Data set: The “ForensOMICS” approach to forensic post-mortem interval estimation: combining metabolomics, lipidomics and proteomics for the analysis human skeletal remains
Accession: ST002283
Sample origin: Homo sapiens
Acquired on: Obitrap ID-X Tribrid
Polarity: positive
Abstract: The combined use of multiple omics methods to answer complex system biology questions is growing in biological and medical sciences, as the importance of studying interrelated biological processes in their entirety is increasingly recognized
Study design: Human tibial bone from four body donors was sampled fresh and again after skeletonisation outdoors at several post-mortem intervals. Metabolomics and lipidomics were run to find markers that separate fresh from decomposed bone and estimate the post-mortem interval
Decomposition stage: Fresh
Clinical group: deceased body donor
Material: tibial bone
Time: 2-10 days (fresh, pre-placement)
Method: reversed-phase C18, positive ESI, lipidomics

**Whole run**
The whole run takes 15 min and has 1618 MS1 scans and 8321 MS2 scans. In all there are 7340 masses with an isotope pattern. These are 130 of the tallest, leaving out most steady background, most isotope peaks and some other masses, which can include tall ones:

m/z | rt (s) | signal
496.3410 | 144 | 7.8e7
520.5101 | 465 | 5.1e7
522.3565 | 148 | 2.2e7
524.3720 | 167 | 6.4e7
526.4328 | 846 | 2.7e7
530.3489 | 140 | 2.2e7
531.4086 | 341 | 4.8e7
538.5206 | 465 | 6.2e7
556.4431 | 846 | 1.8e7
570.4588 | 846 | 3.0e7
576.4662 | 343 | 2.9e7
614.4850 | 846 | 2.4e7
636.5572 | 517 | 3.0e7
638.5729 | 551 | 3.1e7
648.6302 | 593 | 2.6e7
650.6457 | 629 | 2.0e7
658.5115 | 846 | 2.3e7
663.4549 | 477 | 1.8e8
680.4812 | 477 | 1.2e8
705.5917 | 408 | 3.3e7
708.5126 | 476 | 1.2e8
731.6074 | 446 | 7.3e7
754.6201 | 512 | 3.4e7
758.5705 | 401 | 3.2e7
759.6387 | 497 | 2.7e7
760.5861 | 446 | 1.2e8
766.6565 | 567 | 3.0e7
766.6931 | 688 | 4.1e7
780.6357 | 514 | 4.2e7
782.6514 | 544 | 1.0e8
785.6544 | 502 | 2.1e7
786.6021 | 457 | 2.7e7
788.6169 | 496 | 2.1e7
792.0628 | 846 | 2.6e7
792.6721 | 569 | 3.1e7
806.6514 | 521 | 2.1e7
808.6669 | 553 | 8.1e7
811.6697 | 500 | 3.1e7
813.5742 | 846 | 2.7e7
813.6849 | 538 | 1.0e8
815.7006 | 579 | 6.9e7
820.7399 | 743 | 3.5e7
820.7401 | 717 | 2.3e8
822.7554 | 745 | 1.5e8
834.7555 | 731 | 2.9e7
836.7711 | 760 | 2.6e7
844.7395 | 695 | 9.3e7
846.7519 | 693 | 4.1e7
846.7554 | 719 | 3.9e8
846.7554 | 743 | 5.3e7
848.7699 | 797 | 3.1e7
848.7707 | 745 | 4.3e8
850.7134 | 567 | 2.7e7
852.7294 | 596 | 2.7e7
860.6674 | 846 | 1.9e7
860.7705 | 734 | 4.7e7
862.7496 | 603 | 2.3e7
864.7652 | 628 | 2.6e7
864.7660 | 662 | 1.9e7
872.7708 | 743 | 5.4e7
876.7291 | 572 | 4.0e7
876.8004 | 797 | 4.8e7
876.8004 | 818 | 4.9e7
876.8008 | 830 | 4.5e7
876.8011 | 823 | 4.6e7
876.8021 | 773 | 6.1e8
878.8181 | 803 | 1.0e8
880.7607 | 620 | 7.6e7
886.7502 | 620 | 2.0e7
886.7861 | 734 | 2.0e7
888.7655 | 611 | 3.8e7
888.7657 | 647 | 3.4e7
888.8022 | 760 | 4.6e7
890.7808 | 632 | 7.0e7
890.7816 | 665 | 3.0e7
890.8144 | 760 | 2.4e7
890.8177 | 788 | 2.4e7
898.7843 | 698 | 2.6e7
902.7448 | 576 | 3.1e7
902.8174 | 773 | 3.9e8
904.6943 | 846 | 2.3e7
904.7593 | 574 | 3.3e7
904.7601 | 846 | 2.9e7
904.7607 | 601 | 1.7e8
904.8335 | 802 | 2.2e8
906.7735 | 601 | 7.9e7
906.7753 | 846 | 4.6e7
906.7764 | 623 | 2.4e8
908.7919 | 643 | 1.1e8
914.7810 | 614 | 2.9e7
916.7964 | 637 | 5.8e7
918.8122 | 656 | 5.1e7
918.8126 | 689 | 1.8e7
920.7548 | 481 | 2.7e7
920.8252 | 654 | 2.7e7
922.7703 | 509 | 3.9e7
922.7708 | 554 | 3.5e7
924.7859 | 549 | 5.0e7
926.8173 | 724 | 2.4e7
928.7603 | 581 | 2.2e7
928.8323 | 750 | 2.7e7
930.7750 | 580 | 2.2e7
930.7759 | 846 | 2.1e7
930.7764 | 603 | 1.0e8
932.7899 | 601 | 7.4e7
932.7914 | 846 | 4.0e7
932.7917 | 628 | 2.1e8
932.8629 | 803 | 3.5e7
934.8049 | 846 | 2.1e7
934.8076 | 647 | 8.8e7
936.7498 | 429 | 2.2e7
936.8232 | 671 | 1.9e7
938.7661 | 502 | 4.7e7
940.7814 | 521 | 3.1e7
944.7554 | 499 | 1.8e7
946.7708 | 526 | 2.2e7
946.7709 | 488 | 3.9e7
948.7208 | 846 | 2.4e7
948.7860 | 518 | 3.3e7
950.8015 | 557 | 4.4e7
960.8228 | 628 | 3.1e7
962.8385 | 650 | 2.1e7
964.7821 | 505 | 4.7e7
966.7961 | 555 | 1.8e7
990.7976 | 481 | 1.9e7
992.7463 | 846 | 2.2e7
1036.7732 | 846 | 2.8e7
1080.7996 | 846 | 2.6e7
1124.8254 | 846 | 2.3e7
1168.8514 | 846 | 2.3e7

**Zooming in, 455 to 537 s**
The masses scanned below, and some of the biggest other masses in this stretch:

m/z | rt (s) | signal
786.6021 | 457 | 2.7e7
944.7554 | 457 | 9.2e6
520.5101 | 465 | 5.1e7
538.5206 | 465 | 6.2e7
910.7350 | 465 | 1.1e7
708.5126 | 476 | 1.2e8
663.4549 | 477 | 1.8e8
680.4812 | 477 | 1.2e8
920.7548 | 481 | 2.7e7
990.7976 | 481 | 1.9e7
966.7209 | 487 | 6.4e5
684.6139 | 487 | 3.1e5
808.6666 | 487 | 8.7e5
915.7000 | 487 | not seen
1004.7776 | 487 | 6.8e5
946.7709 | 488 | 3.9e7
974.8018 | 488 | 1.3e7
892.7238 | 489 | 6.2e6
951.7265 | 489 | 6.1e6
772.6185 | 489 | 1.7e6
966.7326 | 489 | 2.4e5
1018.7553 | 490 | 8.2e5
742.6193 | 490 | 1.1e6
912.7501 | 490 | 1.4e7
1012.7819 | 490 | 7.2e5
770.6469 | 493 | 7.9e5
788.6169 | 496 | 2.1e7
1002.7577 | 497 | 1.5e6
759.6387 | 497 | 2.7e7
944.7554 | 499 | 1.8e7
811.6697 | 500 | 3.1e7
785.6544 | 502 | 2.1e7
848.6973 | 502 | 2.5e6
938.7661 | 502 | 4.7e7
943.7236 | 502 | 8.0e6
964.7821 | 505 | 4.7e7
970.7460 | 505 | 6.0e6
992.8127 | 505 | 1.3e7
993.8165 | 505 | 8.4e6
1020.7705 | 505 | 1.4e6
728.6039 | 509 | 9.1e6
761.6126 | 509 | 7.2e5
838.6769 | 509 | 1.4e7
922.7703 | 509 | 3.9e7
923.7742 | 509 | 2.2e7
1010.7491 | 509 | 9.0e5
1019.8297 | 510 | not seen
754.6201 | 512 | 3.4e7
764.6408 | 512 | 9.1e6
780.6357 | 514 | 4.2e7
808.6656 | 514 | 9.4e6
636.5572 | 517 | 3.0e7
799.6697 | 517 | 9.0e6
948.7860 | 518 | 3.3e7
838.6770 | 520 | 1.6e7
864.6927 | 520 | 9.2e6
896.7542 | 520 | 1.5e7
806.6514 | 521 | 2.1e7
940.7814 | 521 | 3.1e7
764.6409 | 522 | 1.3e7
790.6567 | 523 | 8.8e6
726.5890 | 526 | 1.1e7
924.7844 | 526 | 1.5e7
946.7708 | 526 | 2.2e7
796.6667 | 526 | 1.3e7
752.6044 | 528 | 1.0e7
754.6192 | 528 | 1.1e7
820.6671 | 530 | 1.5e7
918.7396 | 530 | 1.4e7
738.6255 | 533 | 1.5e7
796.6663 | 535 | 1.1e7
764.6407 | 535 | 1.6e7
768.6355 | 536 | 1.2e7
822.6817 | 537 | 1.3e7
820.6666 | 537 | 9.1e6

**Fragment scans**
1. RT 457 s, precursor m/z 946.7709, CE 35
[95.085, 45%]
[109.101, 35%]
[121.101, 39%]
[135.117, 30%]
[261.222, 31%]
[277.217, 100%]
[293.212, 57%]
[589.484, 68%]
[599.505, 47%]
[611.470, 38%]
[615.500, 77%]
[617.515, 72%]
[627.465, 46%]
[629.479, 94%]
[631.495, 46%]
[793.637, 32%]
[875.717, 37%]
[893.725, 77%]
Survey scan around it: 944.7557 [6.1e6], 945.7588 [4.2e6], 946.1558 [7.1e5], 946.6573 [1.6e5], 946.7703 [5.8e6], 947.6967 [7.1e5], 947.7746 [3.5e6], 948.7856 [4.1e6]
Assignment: Tentative composition C57H104NO9+.
Fragment ions:
- m/z 95.085 C7H11+
- m/z 109.101 C8H13+
- m/z 261.222 C18H29O+
- m/z 277.217 C18H29O2+
- m/z 293.212 C18H29O3+
- m/z 589.484 C37H65O5+
- m/z 599.505 C39H67O4+
- m/z 615.500 C39H67O5+
- m/z 617.515 C39H69O5+
- m/z 629.479 C39H65O6+
- m/z 631.495 C39H67O6+
- m/z 875.717 C53H97NO8+•
- m/z 893.725 C57H97O7+ (2 H2O + NH3 lost)

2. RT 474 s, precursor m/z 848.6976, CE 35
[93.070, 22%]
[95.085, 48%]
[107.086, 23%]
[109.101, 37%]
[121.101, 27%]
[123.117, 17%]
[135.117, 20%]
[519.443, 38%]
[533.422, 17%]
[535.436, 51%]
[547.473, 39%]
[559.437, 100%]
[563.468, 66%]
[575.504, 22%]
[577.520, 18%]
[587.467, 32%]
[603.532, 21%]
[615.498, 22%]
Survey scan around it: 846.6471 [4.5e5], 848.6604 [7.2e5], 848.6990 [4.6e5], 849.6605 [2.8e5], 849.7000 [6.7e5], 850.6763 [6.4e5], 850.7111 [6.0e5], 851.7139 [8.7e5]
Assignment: Low-mass fragments fit 123.117 C9H15+, 109.101 C8H13+, 107.086 C8H11+, 95.085 C7H11+, 93.070 C7H9+. The spectrum may be mixed.

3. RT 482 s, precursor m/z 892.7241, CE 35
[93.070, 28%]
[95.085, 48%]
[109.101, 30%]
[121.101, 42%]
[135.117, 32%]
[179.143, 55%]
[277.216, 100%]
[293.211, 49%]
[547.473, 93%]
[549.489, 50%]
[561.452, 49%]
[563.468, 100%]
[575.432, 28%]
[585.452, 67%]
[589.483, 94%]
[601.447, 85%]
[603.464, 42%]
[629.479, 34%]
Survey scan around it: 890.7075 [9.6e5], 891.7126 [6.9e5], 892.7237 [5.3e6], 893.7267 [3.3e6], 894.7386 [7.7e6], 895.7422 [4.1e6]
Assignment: Low-mass fragments fit 109.101 C8H13+, 95.085 C7H11+, 93.070 C7H9+.

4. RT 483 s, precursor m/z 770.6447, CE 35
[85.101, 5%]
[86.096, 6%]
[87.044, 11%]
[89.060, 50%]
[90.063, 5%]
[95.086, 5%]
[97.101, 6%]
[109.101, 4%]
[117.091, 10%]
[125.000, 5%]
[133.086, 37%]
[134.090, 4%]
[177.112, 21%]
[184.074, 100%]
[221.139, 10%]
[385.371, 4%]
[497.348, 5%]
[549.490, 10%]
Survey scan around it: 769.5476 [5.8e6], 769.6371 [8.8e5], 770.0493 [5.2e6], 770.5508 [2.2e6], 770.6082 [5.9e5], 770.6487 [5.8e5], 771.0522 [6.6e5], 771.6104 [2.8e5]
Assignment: Low-mass fragments fit 117.091 C6H13O2+, 97.101 C7H13+, 89.060 C4H9O2+, 87.044 C4H7O2+, 86.096 C5H12N+, 85.101 C6H13+. The spectrum may be mixed.

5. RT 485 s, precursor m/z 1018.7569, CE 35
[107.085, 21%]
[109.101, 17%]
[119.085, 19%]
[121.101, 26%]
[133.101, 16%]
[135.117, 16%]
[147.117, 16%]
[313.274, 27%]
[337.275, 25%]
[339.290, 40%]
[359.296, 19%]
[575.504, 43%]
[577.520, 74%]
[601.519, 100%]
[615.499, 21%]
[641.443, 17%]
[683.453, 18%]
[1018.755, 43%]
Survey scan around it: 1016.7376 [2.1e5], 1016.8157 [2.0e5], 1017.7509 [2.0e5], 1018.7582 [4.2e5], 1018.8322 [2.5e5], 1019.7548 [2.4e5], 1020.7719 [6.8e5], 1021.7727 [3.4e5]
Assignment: Tentative composition C59H104NO12+.
Fragment ions:
- m/z 107.085 C8H11+
- m/z 109.101 C8H13+
- m/z 119.085 C9H11+
- m/z 147.117 C11H15+
- m/z 313.274 C19H37O3+
- m/z 337.275 C21H37O3+
- m/z 339.290 C21H39O3+
- m/z 359.296 C24H39O2+
- m/z 575.504 C37H67O4+
- m/z 577.520 C37H69O4+
- m/z 601.519 C39H69O4+
- m/z 615.499 C39H67O5+
- m/z 641.443 C39H61O7+
- m/z 1018.755 precursor

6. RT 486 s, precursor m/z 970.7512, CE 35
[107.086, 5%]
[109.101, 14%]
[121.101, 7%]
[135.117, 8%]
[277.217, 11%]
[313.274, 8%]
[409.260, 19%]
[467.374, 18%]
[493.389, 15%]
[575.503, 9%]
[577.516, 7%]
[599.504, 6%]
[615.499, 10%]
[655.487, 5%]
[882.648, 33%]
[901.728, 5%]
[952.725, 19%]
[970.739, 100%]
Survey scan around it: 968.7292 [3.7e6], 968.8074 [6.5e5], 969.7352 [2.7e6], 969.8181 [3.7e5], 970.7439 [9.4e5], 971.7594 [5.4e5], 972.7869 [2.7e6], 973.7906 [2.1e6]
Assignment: Low-mass fragments fit 109.101 C8H13+, 107.086 C8H11+.

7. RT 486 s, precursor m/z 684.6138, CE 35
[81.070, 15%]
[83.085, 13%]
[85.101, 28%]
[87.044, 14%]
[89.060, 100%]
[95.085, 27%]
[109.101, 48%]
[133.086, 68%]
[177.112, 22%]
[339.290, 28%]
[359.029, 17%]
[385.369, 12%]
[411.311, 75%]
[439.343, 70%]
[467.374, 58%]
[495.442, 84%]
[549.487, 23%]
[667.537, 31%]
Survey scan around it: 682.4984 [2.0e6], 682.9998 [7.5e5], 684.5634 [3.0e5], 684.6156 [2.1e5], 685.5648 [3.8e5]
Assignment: Likely formula C41H78O6 ([M+NH4]+, ion C41H82NO6+). The spectrum may be mixed.
Fragment ions:
- m/z 81.070 C6H9+
- m/z 83.085 C6H11+
- m/z 85.101 C6H13+
- m/z 87.044 C4H7O2+
- m/z 95.085 C7H11+
- m/z 109.101 C8H13+
- m/z 339.290 C21H39O3+
- m/z 385.369 C24H49O3+
- m/z 495.442 C31H59O4+

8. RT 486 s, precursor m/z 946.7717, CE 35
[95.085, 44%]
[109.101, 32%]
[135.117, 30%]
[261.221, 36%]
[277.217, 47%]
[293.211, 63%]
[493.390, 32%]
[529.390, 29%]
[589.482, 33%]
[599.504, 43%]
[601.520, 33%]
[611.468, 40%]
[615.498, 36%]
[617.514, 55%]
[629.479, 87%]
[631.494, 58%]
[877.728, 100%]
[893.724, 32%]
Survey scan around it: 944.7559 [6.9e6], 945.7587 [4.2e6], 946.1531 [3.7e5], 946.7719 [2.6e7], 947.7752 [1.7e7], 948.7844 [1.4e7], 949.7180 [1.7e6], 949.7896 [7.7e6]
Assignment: Tentative composition C57H104NO9+.
Fragment ions:
- m/z 95.085 C7H11+
- m/z 109.101 C8H13+
- m/z 261.221 C18H29O+
- m/z 277.217 C18H29O2+
- m/z 293.211 C18H29O3+
- m/z 493.390 C30H53O5+
- m/z 529.390 C33H53O5+
- m/z 589.482 C37H65O5+
- m/z 599.504 C39H67O4+
- m/z 601.520 C39H69O4+
- m/z 615.498 C39H67O5+
- m/z 617.514 C39H69O5+
- m/z 629.479 C39H65O6+
- m/z 631.494 C39H67O6+
- m/z 893.724 C57H97O7+ (2 H2O + NH3 lost)

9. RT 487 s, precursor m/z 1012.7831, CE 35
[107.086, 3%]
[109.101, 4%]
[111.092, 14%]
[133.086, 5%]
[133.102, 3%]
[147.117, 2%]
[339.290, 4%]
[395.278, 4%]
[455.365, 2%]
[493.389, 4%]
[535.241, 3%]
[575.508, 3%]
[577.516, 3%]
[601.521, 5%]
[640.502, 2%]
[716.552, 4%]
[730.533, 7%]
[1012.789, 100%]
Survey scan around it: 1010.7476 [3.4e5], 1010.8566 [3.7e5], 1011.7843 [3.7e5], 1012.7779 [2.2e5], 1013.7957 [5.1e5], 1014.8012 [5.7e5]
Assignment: Low-mass fragments fit 147.117 C11H15+, 111.092 C6H11N2+, 109.101 C8H13+, 107.086 C8H11+.

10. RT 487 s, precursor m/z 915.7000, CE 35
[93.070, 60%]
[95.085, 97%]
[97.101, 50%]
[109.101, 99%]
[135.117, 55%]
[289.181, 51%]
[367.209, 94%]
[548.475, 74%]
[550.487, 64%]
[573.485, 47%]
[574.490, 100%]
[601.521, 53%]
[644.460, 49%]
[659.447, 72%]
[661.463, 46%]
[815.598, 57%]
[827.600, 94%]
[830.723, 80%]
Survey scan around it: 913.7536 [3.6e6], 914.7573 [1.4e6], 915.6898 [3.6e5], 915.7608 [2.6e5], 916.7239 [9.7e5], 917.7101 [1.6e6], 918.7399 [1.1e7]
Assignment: Low-mass fragments fit 109.101 C8H13+, 97.101 C7H13+, 95.085 C7H11+, 93.070 C7H9+.

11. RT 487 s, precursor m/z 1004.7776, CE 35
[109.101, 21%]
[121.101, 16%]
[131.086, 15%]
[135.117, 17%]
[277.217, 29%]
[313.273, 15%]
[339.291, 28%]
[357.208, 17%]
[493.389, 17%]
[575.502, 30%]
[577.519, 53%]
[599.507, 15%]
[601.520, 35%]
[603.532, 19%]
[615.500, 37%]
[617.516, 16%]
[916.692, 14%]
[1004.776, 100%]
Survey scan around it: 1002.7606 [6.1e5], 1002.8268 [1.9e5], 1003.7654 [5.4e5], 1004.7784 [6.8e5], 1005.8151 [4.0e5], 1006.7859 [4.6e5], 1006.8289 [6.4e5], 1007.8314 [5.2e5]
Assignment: Low-mass fragments fit 131.086 C10H11+, 109.101 C8H13+.

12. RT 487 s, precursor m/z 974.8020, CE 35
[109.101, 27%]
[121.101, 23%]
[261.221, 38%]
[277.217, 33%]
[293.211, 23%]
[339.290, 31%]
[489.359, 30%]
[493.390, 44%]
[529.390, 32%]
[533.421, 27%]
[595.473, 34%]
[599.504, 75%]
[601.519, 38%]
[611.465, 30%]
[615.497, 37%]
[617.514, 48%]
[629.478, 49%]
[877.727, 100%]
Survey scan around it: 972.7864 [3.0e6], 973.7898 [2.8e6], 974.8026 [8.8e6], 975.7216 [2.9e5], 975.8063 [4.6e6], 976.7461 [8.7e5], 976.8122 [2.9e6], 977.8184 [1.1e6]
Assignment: Low-mass fragments fit 109.101 C8H13+.

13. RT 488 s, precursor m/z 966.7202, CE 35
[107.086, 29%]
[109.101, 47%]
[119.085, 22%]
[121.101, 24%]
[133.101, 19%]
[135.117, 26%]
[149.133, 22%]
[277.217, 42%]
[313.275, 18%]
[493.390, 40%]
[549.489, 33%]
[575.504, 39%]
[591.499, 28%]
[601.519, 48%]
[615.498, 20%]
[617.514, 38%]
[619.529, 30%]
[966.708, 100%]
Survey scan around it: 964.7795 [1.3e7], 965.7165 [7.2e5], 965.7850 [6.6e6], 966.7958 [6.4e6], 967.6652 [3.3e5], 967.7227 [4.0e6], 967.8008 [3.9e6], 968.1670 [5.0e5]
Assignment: Low-mass fragments fit 149.133 C11H17+, 119.085 C9H11+, 109.101 C8H13+, 107.086 C8H11+.

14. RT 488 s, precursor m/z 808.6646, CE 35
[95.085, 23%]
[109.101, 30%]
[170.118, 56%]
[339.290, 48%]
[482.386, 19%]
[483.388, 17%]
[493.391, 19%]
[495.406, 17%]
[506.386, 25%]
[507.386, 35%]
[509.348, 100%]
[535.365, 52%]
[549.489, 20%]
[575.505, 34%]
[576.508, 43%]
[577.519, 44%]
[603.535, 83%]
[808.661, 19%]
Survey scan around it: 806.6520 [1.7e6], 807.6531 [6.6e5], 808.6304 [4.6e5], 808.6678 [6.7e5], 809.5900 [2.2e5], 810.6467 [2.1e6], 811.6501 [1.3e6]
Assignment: Tentative composition C48H90NO8+. This scan alone may not settle the call.
Fragment ions:
- m/z 95.085 C7H11+
- m/z 109.101 C8H13+
- m/z 170.118 C9H16NO2+
- m/z 339.290 C21H39O3+
- m/z 495.406 C30H55O5+
- m/z 506.386 C30H52NO5+
- m/z 509.348 C29H49O7+
- m/z 549.489 C35H65O4+
- m/z 575.505 C37H67O4+
- m/z 577.519 C37H69O4+
- m/z 603.535 C39H71O4+
- m/z 808.661 precursor

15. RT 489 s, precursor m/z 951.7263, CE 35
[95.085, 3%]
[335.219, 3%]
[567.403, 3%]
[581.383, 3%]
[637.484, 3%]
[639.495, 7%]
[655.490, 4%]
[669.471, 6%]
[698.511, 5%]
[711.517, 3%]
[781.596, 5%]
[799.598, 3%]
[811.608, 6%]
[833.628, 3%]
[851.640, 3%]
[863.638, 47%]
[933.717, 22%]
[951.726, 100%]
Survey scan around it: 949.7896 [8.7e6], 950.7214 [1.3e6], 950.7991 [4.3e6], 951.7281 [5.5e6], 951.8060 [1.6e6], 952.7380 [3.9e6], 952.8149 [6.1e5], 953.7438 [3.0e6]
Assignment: Tentative composition C57H100NaO9+.
Fragment ions:
- m/z 95.085 C7H11+
- m/z 335.219 C18H32NaO4+
- m/z 581.383 C34H54NaO6+
- m/z 637.484 C41H65O5+
- m/z 655.490 C39H68NaO6+
- m/z 833.628 C51H86NaO7+
- m/z 851.640 C51H88NaO8+
- m/z 863.638 C52H88NaO8+ (C5H12O lost)
- m/z 933.717 C57H98NaO8+ (H2O lost)
- m/z 951.726 precursor

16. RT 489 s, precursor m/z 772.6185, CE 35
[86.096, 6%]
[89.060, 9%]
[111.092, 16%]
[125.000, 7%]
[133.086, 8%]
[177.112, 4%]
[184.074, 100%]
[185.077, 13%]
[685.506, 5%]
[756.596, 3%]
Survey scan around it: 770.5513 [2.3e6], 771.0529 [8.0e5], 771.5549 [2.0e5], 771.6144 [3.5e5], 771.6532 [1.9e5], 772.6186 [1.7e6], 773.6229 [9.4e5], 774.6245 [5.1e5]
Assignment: Level 3: PC O-36:2 | C44H86NO7P | [M+H]+.
Fragment ions:
- m/z 86.096 C5H12N+
- m/z 125.000 C2H6O4P+
- m/z 184.074 C5H15NO4P+

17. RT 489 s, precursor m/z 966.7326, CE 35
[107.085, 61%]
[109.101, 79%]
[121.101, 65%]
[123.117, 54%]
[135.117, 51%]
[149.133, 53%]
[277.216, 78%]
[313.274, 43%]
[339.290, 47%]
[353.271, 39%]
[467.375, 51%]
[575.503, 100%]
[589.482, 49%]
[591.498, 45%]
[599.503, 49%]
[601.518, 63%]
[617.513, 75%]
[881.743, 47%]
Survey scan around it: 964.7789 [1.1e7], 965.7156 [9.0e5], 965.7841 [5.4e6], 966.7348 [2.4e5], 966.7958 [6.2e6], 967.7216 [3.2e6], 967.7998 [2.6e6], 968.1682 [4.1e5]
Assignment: Low-mass fragments fit 149.133 C11H17+, 123.117 C9H15+, 109.101 C8H13+, 107.085 C8H11+. The spectrum may be mixed.

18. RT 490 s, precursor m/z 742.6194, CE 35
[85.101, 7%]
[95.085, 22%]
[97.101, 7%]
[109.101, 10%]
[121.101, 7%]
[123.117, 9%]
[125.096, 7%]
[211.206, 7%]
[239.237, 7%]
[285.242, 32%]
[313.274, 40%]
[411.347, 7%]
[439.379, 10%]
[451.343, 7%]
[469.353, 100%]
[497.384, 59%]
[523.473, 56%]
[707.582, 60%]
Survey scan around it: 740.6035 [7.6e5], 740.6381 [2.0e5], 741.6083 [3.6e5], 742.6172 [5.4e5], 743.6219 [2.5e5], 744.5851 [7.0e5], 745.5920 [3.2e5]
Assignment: Likely formula C43H80O8 ([M+NH4]+, ion C43H84NO8+). Class: Glycerolipids.
Fragment ions:
- m/z 85.101 C6H13+
- m/z 95.085 C7H11+
- m/z 97.101 C7H13+
- m/z 109.101 C8H13+
- m/z 123.117 C9H15+
- m/z 125.096 C8H13O+
- m/z 211.206 C14H27O+
- m/z 239.237 C16H31O+
- m/z 285.242 C17H33O3+
- m/z 313.274 C19H37O3+
- m/z 411.347 C25H47O4+
- m/z 439.379 C27H51O4+
- m/z 469.353 C27H49O6+
- m/z 497.384 C29H53O6+
- m/z 523.473 C33H63O4+
- m/z 707.582 C43H79O7+ (H2O + NH3 lost)

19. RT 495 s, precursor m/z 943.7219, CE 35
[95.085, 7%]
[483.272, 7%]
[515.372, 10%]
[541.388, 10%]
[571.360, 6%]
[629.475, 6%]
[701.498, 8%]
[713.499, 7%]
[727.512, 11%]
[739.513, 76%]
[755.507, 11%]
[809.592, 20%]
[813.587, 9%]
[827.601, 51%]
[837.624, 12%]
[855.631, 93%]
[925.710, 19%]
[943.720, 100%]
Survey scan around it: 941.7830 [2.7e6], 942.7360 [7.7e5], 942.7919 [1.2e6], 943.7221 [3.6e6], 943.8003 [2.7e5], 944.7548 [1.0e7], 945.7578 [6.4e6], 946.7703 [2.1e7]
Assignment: Mass differences fit H2O to 925.710. Low-mass fragments fit 95.085 C7H11+.

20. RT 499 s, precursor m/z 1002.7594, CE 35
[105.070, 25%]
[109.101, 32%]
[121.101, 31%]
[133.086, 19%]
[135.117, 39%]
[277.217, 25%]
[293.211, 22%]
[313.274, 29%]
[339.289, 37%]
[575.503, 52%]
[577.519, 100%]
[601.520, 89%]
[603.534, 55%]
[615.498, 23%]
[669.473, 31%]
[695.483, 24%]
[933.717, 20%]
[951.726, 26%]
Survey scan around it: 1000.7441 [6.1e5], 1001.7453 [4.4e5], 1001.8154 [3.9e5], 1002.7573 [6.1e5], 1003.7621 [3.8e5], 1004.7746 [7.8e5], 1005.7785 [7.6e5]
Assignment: Low-mass fragments fit 109.101 C8H13+, 105.070 C8H9+.

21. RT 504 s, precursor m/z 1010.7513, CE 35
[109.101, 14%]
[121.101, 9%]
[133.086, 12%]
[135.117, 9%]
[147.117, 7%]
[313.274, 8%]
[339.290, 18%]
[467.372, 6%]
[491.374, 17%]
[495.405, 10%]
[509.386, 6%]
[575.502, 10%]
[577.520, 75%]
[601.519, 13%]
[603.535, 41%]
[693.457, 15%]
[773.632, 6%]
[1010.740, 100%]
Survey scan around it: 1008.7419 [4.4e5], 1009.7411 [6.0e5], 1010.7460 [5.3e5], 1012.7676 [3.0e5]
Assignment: Low-mass fragments fit 147.117 C11H15+, 109.101 C8H13+.

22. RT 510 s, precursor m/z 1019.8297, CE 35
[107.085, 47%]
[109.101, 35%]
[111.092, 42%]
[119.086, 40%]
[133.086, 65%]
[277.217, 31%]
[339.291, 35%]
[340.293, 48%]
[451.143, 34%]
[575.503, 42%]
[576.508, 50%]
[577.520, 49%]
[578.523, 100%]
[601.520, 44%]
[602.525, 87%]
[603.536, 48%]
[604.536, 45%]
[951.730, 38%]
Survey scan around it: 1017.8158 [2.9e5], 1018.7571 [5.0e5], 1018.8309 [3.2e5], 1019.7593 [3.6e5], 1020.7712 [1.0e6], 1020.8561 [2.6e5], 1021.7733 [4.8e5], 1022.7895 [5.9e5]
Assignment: Low-mass fragments fit 119.086 C9H11+, 111.092 C6H11N2+, 109.101 C8H13+, 107.085 C8H11+.

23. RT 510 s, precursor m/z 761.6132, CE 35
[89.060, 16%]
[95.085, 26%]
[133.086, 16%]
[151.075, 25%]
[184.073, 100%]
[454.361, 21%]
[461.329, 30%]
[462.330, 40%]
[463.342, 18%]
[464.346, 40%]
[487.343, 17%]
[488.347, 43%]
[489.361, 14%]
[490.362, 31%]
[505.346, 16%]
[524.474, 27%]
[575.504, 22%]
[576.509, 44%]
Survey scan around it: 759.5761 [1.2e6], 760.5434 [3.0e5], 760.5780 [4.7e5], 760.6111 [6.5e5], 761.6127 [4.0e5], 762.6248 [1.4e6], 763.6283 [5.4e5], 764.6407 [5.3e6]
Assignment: Low-mass fragments fit 95.085 C7H11+, 89.060 C4H9O2+.

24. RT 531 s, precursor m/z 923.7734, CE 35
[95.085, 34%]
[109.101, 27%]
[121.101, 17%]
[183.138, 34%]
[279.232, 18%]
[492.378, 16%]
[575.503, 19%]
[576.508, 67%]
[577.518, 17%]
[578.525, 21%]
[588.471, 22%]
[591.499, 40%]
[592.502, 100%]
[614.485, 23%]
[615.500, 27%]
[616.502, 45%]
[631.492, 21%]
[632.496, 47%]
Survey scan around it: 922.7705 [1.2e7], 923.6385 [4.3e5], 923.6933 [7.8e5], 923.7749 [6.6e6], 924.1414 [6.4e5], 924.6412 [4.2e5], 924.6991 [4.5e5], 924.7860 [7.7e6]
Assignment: Tentative composition C55H104NO9+. The selected precursor is its M+1 isotope peak.

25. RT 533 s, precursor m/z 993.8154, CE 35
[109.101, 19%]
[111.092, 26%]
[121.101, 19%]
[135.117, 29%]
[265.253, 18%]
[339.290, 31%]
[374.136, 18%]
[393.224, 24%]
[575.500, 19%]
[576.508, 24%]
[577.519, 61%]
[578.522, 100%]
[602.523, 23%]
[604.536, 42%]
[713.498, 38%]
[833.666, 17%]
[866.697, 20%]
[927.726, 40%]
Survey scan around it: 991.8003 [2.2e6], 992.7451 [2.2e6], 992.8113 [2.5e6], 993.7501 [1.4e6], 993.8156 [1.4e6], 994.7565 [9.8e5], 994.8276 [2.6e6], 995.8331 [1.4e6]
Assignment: Low-mass fragments fit 111.092 C6H11N2+, 109.101 C8H13+. The spectrum may be mixed.

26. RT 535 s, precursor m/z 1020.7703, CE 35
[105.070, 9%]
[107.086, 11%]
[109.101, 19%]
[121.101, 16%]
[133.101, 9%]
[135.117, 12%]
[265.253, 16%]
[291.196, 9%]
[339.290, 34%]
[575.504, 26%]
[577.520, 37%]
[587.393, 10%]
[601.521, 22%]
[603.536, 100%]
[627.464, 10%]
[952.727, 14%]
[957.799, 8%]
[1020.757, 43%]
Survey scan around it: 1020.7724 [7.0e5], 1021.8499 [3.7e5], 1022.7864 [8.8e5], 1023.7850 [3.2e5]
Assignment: Low-mass fragments fit 109.101 C8H13+, 107.086 C8H11+, 105.070 C8H9+.

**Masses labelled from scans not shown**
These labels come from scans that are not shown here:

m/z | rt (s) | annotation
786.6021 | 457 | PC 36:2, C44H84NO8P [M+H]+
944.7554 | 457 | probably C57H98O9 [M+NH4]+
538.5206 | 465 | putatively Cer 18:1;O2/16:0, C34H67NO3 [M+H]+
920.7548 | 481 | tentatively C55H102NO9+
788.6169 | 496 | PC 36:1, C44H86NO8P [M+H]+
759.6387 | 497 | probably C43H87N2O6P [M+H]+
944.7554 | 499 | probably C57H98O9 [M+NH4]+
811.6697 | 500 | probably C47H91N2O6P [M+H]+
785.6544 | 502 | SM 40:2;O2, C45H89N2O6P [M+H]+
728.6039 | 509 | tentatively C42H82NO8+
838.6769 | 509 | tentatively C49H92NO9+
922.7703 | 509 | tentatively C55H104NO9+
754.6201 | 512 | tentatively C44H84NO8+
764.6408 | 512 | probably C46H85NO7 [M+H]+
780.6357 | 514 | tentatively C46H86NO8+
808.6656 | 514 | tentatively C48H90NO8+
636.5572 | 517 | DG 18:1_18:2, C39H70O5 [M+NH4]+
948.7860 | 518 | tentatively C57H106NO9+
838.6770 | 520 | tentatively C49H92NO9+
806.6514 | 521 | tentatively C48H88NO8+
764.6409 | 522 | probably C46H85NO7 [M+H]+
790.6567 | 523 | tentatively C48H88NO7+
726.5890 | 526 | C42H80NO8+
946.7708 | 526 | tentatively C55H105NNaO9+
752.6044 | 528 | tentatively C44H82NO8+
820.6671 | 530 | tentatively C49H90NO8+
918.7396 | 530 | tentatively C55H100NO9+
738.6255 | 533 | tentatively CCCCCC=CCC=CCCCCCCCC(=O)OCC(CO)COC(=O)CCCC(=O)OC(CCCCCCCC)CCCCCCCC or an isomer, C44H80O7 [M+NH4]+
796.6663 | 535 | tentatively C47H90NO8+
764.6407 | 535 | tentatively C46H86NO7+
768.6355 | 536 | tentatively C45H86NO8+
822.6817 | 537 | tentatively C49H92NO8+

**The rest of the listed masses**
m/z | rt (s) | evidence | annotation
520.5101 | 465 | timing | probably [M+H-H2O]+ of the molecule that gives 538.5206 (putatively Cer 18:1;O2/16:0)
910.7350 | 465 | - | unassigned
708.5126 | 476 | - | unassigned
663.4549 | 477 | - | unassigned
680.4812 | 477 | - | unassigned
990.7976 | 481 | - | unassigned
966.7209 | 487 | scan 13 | unassigned
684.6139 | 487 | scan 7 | probably C41H78O6 [M+NH4]+ (the spectrum may be mixed)
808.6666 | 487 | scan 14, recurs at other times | tentatively C48H90NO8+ (perhaps background, or a peak's tail)
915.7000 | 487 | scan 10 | unassigned
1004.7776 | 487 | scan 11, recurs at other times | unassigned (perhaps background, or a peak's tail)
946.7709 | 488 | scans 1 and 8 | tentatively C57H104NO9+
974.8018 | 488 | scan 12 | unassigned
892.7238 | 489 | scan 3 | unassigned
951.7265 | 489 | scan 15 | tentatively C57H100NaO9+
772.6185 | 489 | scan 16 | PC O-36:2, C44H86NO7P [M+H]+
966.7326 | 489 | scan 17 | unassigned
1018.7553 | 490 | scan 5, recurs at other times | tentatively C59H104NO12+ (perhaps background, or a peak's tail)
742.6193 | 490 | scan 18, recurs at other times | probably C43H80O8 [M+NH4]+ (perhaps background, or a peak's tail)
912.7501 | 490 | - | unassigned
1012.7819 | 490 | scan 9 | unassigned
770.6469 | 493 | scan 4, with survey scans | probably an isotope peak of 768.6349
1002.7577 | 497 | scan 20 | unassigned
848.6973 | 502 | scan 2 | unassigned
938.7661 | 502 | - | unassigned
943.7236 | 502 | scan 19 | unassigned
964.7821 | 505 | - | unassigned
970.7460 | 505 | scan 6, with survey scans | probably an isotope peak of 969.7385
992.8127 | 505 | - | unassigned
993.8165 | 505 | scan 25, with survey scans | probably an isotope peak of 992.8127
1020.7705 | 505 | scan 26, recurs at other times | unassigned (perhaps background, or a peak's tail)
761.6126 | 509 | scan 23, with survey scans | probably an isotope peak of 760.6105
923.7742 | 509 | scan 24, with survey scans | probably an isotope peak of 922.7703
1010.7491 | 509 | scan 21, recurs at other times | unassigned (perhaps background, or a peak's tail)
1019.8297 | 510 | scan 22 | unassigned
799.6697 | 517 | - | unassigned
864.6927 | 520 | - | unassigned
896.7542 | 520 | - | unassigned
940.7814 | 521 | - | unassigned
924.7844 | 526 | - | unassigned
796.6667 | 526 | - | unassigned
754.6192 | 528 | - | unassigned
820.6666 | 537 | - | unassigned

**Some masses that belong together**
- At 465 s, 2 masses probably come from one molecule, putatively Cer 18:1;O2/16:0 (C34H67NO3): 538.5206 [M+H]+ and 520.5101 [M+H-H2O]+.